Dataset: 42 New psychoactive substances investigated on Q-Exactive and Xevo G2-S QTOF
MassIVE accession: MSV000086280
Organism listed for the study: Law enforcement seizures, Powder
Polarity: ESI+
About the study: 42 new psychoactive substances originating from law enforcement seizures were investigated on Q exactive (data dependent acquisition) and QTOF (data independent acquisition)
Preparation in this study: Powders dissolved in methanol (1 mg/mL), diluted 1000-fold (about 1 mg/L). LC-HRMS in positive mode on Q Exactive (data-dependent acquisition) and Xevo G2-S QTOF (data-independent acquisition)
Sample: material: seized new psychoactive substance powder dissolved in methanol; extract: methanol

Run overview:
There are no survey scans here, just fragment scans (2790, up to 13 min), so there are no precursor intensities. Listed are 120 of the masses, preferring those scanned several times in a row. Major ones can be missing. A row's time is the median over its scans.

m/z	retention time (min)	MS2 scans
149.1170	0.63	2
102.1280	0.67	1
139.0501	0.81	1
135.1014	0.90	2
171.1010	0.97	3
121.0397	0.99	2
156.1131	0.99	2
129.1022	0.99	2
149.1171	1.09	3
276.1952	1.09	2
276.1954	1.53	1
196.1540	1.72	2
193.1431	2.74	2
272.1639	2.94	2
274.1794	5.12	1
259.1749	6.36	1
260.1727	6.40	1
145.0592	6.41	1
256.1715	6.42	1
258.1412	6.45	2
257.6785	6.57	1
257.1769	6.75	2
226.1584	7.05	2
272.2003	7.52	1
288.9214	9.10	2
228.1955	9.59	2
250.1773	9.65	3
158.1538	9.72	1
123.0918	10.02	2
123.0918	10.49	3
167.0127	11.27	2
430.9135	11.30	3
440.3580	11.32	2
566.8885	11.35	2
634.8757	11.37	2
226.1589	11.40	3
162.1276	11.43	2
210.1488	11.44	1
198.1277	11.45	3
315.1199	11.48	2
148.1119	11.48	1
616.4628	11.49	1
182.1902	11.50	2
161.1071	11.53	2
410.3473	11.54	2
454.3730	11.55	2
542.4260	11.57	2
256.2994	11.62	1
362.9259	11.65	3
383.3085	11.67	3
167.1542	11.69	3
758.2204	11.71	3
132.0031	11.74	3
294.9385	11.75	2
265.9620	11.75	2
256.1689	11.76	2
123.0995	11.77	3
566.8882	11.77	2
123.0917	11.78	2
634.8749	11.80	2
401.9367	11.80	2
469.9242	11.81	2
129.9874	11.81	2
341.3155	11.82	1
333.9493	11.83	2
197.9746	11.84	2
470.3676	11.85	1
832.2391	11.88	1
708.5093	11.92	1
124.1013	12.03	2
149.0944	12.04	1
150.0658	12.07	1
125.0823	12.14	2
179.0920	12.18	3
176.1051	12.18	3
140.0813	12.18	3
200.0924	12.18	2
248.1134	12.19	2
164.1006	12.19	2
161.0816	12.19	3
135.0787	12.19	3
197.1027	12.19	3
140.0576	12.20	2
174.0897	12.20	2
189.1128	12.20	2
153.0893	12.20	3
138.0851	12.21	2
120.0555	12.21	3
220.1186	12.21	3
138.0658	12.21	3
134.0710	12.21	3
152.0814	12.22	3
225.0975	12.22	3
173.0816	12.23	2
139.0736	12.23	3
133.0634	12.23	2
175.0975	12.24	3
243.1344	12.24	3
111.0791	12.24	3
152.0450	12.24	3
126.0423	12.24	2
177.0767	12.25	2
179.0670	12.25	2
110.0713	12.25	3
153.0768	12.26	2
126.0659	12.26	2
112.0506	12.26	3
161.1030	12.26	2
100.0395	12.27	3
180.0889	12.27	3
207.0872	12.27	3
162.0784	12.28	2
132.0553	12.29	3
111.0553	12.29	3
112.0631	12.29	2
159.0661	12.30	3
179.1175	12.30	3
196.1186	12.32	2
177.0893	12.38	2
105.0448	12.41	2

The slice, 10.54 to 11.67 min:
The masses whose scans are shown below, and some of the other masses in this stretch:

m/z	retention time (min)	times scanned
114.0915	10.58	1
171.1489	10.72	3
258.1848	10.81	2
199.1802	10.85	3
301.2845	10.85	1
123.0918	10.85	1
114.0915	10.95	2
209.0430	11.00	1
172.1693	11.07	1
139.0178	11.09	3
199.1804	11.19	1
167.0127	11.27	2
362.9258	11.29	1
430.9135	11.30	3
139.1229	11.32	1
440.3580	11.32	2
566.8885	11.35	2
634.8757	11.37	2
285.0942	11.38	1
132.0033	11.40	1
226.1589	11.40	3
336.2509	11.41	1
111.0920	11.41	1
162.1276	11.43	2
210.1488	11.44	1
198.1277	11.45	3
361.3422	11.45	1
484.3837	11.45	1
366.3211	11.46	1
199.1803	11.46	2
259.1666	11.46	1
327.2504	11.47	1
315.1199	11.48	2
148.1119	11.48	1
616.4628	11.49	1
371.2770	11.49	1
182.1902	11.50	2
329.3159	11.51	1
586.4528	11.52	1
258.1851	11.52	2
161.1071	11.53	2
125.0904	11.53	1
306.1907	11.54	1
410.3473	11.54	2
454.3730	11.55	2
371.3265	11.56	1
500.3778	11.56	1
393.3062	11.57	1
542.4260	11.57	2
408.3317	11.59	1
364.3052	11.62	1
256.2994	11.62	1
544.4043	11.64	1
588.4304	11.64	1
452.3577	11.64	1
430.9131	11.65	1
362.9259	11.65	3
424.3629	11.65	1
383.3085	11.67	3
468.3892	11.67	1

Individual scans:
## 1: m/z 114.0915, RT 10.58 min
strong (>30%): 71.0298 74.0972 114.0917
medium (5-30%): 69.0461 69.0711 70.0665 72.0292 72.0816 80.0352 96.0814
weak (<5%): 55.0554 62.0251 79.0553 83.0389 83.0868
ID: Assigned ions: 96.0814 C6H10N+, 72.0816 C4H10N+, 70.0665 C4H8N+. Ion C6H12NO+, likely [M+H]+ of C6H11NO; structure open.
Possible structures for C6H11NO [M+H]+ (probability): Caprolactam, OC1=NCCCCC1 (0.39) | azepan-4-one, O=C1CCCNCC1 (0.03) | 2-Acetylpyrrolidine, CC(=O)C1CCCN1 (0.03) | something else (0.55)

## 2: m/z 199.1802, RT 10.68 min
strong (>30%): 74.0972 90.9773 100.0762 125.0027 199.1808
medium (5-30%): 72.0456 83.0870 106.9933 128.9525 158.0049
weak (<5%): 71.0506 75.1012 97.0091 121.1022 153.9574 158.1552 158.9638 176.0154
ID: Ion C11H23N2O+, likely [M+H]+ of C11H22N2O; structure open. Likely class: Organic carbonic acids and derivatives.
Possible structures for C11H22N2O [M+H]+ (probability): 3-cyclohexyl-1,1-diethylurea, CCN(CC)C(=O)NC1CCCCC1 (0.36) | something else (0.64)

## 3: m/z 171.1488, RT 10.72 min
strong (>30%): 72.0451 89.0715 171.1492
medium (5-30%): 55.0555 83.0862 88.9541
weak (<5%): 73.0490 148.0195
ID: Assigned product ions: 89.0715 C3H9N2O+, 72.0451 C3H6NO+. Ion C9H19N2O+, likely [M+H]+ of C9H18N2O; structure open.
Possible structures for C9H18N2O [M+H]+ (probability): 3-Cyclohexyl-1,1-dimethylurea, CN(C)C(=O)NC1CCCCC1 (0.50) | something else (0.50)

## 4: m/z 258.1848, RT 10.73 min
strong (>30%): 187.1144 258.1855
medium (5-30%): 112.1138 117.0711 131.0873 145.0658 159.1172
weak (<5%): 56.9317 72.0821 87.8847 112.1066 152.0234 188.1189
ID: Peaks explained: 159.1172 C12H15+, 145.0658 C10H9O+, 131.0873 C10H11+, 117.0711 C9H9+, 112.1138 C7H14N+, 72.0821 C4H10N+. The ion is C17H24NO+.

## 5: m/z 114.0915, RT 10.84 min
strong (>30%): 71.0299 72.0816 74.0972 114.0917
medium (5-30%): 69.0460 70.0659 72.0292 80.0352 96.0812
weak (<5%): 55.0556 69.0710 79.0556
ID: Peaks explained: 96.0812 C6H10N+, 72.0816 C4H10N+. Ion C6H12NO+, likely [M+H]+ of C6H11NO; structure open.
Possible structures for C6H11NO [M+H]+ (probability): Caprolactam, OC1=NCCCCC1 (0.39) | azepan-4-one, O=C1CCCNCC1 (0.03) | 2-Acetylpyrrolidine, CC(=O)C1CCCN1 (0.03) | something else (0.55)

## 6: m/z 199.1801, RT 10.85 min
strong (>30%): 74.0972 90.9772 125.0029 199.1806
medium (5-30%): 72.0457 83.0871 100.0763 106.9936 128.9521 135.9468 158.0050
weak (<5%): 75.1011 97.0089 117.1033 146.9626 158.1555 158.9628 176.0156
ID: Fragment formulas: 100.0763 C5H10NO+, 83.0871 C6H11+, 74.0972 C4H12N+, 72.0457 C3H6NO+. Ion C11H23N2O+, likely [M+H]+ of C11H22N2O; structure open. Likely class: Organic carbonic acids and derivatives.
Possible structures for C11H22N2O [M+H]+ (probability): 3-cyclohexyl-1,1-diethylurea, CCN(CC)C(=O)NC1CCCCC1 (0.36) | something else (0.64)

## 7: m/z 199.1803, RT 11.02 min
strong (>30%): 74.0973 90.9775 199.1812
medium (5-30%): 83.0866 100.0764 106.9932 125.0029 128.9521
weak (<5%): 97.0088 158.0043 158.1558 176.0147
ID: Assigned ions: 158.1558 C9H20NO+, 100.0764 C5H10NO+, 83.0866 C6H11+, 74.0973 C4H12N+. Ion C11H23N2O+, likely [M+H]+ of C11H22N2O; structure open. Likely class: Organic carbonic acids and derivatives.
Possible structures for C11H22N2O [M+H]+ (probability): 3-cyclohexyl-1,1-diethylurea, CCN(CC)C(=O)NC1CCCCC1 (0.36) | something else (0.64)

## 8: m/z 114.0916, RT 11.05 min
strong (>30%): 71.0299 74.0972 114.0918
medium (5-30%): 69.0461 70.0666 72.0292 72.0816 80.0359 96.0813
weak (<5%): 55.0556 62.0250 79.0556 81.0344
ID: Peaks explained: 96.0813 C6H10N+, 72.0816 C4H10N+. Ion C6H12NO+, likely [M+H]+ of C6H11NO; structure open.
Possible structures for C6H11NO [M+H]+ (probability): Caprolactam, OC1=NCCCCC1 (0.39) | azepan-4-one, O=C1CCCNCC1 (0.03) | 2-Acetylpyrrolidine, CC(=O)C1CCCN1 (0.03) | something else (0.55)

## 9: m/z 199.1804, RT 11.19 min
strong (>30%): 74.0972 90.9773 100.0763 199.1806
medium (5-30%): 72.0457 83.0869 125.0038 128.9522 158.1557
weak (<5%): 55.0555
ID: Peaks explained: 100.0763 C5H10NO+, 83.0869 C6H11+, 74.0972 C4H12N+, 72.0457 C3H6NO+. Ion C11H23N2O+, likely [M+H]+ of C11H22N2O; structure open. Likely class: Organic carbonic acids and derivatives.
Possible structures for C11H22N2O [M+H]+ (probability): 3-cyclohexyl-1,1-diethylurea, CCN(CC)C(=O)NC1CCCCC1 (0.20) | something else (0.80)

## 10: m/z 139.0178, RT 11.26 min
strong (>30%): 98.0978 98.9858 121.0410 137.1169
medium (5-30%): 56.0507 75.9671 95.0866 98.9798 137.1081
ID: Unknown.

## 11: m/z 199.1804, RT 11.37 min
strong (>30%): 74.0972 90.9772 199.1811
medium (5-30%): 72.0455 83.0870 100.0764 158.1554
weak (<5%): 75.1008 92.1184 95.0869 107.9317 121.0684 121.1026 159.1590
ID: Assigned product ions: 100.0764 C5H10NO+, 83.0870 C6H11+, 74.0972 C4H12N+. Ion C11H23N2O+, likely [M+H]+ of C11H22N2O; structure open. Likely class: Organic carbonic acids and derivatives.
Possible structures for C11H22N2O [M+H]+ (probability): 3-cyclohexyl-1,1-diethylurea, CCN(CC)C(=O)NC1CCCCC1 (0.20) | something else (0.80)

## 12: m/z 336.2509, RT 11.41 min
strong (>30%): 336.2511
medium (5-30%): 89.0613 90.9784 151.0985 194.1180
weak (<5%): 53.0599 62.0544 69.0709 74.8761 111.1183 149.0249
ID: The ion is C18H35NNaO3+. This ion alone may not settle the call.

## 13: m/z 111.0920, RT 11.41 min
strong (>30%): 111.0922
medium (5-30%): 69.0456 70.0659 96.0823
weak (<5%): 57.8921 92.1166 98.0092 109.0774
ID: Assigned ions: 70.0659 C4H8N+, 69.0456 C3H5N2+. The ion is C6H11N2+.

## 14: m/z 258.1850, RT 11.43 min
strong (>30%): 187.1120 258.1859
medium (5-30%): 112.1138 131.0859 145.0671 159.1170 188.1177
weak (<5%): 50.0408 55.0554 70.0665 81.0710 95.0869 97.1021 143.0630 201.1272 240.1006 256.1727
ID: Assigned ions: 187.1120 C13H15O+, 159.1170 C12H15+. Ion C17H24NO+, likely [M+H]+ of C17H23NO; structure open.
Possible structures for C17H23NO [M+H]+ (probability): 1-(2,3-dihydro-1H-inden-5-yl)-2-pyrrolidin-1-ylbutan-1-one, CCC(C(=O)c1ccc2c(c1)CCC2)N1CCCC1 (0.63) | something else (0.37)

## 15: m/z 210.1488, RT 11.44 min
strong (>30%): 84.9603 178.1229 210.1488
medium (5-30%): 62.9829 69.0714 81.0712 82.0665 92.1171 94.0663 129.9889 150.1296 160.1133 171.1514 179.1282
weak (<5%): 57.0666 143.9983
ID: Assigned product ions: 178.1229 C11H16NO+, 69.0714 C5H9+. Ion C12H20NO2+, likely [M+H]+ of C12H19NO2; structure open.

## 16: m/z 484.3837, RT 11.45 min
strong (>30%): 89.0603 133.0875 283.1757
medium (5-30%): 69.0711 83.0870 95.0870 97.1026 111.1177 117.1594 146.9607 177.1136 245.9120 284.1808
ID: Fragment formulas: 283.1757 C12H27O7+, 133.0875 C6H13O3+, 111.1177 C8H15+, 89.0603 C4H9O2+. Ion C24H54NO8+, likely [M+NH4]+ of C24H50O8; structure open.
Possible structures for C24H50O8 [M+NH4]+ (probability): OCCCCCCCCCCCCOCCOCCOCCOCCOCCOCCO (0.26) | CCCCCCCCCCC(O)COCCOCCOCCOCCOCCOCCO (0.06) | something else (0.68)

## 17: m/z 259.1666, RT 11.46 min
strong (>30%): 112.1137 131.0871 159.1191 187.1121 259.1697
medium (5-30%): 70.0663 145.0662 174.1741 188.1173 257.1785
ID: By mass alone: 112.1137 C7H14N+, 70.0663 C4H8N+.

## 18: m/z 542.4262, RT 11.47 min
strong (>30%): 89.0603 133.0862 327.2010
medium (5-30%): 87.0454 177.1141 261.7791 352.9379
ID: Assigned ions: 327.2010 C14H31O8+, 177.1141 C8H17O4+, 133.0862 C6H13O3+, 89.0603 C4H9O2+, 87.0454 C4H7O2+. Ion C27H60NO9+, likely [M+NH4]+ of C27H56O9; structure open. Likely class: Organooxygen compounds.
Possible structures for C27H56O9 [M+NH4]+ (probability): CCCCCCCCCCCOCCOCCOCCOCCOCCOCCOCCOCCO (0.18) | CCCCCCCCCC(C)OCCOCCOCCOCCOCCOCCOCCOCCO (in silico) (0.10) | CCCCCCCCC(CC)OCCOCCOCCOCCOCCOCCOCCOCCO (in silico) (0.04) | something else (0.68)

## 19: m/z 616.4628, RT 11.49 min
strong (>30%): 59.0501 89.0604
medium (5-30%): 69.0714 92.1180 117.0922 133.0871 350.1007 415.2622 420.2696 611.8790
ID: Fragments: 89.0604 C4H9O2+, 59.0501 C3H7O+. Tentatively PPG (10), CC(O)COC(C)COC(C)COC(C)COC(C)COC(C)COC(C)COC(C)COC(C)COC(C)CO (C30H62O11, [M+NH4]+). Likely class: Organooxygen compounds.
Possible structures for C30H62O11 [M+NH4]+ (probability): PPG (10), CC(O)COC(C)COC(C)COC(C)COC(C)COC(C)COC(C)COC(C)COC(C)COC(C)CO (0.58) | something else (0.42)

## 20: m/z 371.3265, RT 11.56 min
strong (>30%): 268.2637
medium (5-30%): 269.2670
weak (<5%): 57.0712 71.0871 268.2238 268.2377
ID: Fragments: 268.2637 C17H34NO+, 71.0871 C5H11+, 57.0712 C4H9+. Tentative: Myristamidopropyl betaine (C21H43N2O3, [M]+), C(CCCCCCCCC)CCCC(=O)NCCC[N+](C)(C)CC(=O)O, or a close isomer. Chain isomers are possible.

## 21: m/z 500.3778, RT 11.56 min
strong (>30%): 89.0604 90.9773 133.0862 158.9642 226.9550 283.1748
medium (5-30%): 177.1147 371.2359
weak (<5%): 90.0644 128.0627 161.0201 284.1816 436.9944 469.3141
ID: Fragment formulas: 283.1748 C12H27O7+, 133.0862 C6H13O3+, 89.0604 C4H9O2+. Ion C24H54NO9+, likely [M+NH4]+ of C24H50O9; structure open. Likely class: Organooxygen compounds.

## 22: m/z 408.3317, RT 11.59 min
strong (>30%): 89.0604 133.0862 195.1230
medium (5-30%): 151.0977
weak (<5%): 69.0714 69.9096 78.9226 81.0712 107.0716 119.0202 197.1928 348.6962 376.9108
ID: Assigned product ions: 195.1230 C8H19O5+, 151.0977 C6H15O4+. Ion C21H46NO6+, likely [M+NH4]+ of C21H42O6; structure open.

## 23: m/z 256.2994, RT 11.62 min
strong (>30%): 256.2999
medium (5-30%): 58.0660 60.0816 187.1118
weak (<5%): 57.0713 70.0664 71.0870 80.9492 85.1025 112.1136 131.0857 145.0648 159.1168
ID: Fragments: 60.0816 C3H10N+, 58.0660 C3H8N+, 57.0713 C4H9+. The ion is C17H38N+. Likely class: Organonitrogen compounds.

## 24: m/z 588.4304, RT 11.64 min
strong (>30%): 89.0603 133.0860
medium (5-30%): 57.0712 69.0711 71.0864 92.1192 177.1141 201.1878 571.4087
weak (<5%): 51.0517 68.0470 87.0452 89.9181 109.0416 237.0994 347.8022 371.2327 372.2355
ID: Fragment formulas: 133.0860 C6H13O3+, 89.0603 C4H9O2+, 71.0864 C5H11+, 57.0712 C4H9+. Ion C28H62NO11+, likely [M+NH4]+ of C28H58O11; structure open. Likely class: Organooxygen compounds.
Possible structures for C28H58O11 [M+NH4]+ (probability): CCCCCCCCOCCOCCOCCOCCOCCOCCOCCOCCOCCOCCO (0.50) | CCCCC(CC)COCCOCCOCCOCCOCCOCCOCCOCCOCCOCCO (0.06) | something else (0.44)

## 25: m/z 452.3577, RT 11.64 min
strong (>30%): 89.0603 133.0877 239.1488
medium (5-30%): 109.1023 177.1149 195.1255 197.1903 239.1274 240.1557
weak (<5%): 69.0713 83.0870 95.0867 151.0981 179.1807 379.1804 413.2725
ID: Assigned ions: 239.1488 C10H23O6+, 89.0603 C4H9O2+. Ion C23H50NO7+, likely [M+NH4]+ of C23H46O7; structure open.

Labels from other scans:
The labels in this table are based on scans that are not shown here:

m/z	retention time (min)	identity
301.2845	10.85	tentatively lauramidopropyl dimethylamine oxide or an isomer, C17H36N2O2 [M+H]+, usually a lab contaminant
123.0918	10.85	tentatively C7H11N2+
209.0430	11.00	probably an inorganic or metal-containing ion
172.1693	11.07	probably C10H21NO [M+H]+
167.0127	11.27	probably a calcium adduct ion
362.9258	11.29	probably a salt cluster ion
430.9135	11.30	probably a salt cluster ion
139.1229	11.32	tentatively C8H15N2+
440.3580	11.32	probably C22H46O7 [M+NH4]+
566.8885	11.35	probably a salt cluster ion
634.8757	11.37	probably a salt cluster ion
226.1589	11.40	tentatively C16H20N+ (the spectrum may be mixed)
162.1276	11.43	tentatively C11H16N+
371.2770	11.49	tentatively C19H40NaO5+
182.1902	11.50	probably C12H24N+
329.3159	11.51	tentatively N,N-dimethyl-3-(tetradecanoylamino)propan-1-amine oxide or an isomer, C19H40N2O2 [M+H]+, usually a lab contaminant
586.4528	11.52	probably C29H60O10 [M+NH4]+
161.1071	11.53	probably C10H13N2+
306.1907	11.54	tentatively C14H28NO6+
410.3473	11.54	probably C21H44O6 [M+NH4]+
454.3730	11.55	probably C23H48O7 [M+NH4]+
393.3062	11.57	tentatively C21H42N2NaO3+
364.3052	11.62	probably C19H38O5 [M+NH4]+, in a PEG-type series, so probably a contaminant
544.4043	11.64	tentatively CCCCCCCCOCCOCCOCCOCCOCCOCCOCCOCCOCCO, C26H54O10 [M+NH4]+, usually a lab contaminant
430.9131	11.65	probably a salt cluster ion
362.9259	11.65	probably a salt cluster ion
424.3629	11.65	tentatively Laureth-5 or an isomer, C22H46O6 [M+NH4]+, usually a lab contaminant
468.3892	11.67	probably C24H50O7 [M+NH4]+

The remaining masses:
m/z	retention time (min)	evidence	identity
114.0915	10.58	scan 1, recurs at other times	probably C6H11NO [M+H]+ (perhaps background, or a peak's tail)
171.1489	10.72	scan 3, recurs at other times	probably C9H18N2O [M+H]+ (perhaps background, or a peak's tail)
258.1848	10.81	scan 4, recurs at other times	C17H24NO+ (perhaps background, or a peak's tail)
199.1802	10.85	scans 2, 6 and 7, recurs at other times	probably C11H22N2O [M+H]+ (perhaps background, or a peak's tail)
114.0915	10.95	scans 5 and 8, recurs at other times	probably C6H11NO [M+H]+ (perhaps background, or a peak's tail)
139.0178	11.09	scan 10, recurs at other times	not assigned (perhaps background, or a peak's tail)
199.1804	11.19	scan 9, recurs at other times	probably C11H22N2O [M+H]+ (perhaps background, or a peak's tail)
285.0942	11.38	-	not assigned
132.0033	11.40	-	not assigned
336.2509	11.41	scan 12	probably C18H35NNaO3+
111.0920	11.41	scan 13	C6H11N2+
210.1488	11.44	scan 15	probably C12H19NO2 [M+H]+
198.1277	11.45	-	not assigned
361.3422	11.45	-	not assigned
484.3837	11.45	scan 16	probably C24H50O8 [M+NH4]+
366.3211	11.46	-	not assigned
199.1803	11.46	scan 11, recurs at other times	probably C11H22N2O [M+H]+ (perhaps background, or a peak's tail)
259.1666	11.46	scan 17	not assigned
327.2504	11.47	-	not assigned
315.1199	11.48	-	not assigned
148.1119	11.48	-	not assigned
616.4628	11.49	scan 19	tentatively PPG (10), C30H62O11 [M+NH4]+, usually a lab contaminant
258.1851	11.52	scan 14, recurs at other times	probably C17H23NO [M+H]+ (perhaps background, or a peak's tail)
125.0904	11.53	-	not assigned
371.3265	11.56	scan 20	tentatively Myristamidopropyl betaine or an isomer, C21H43N2O3 [M]+, usually a lab contaminant
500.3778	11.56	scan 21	probably C24H50O9 [M+NH4]+
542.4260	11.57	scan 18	probably C27H56O9 [M+NH4]+
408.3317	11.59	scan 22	probably C21H42O6 [M+NH4]+, in a PEG-type series, so probably a contaminant
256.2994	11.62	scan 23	C17H38N+
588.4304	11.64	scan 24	probably C28H58O11 [M+NH4]+
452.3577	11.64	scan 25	probably C23H46O7 [M+NH4]+, in a PEG-type series, so probably a contaminant
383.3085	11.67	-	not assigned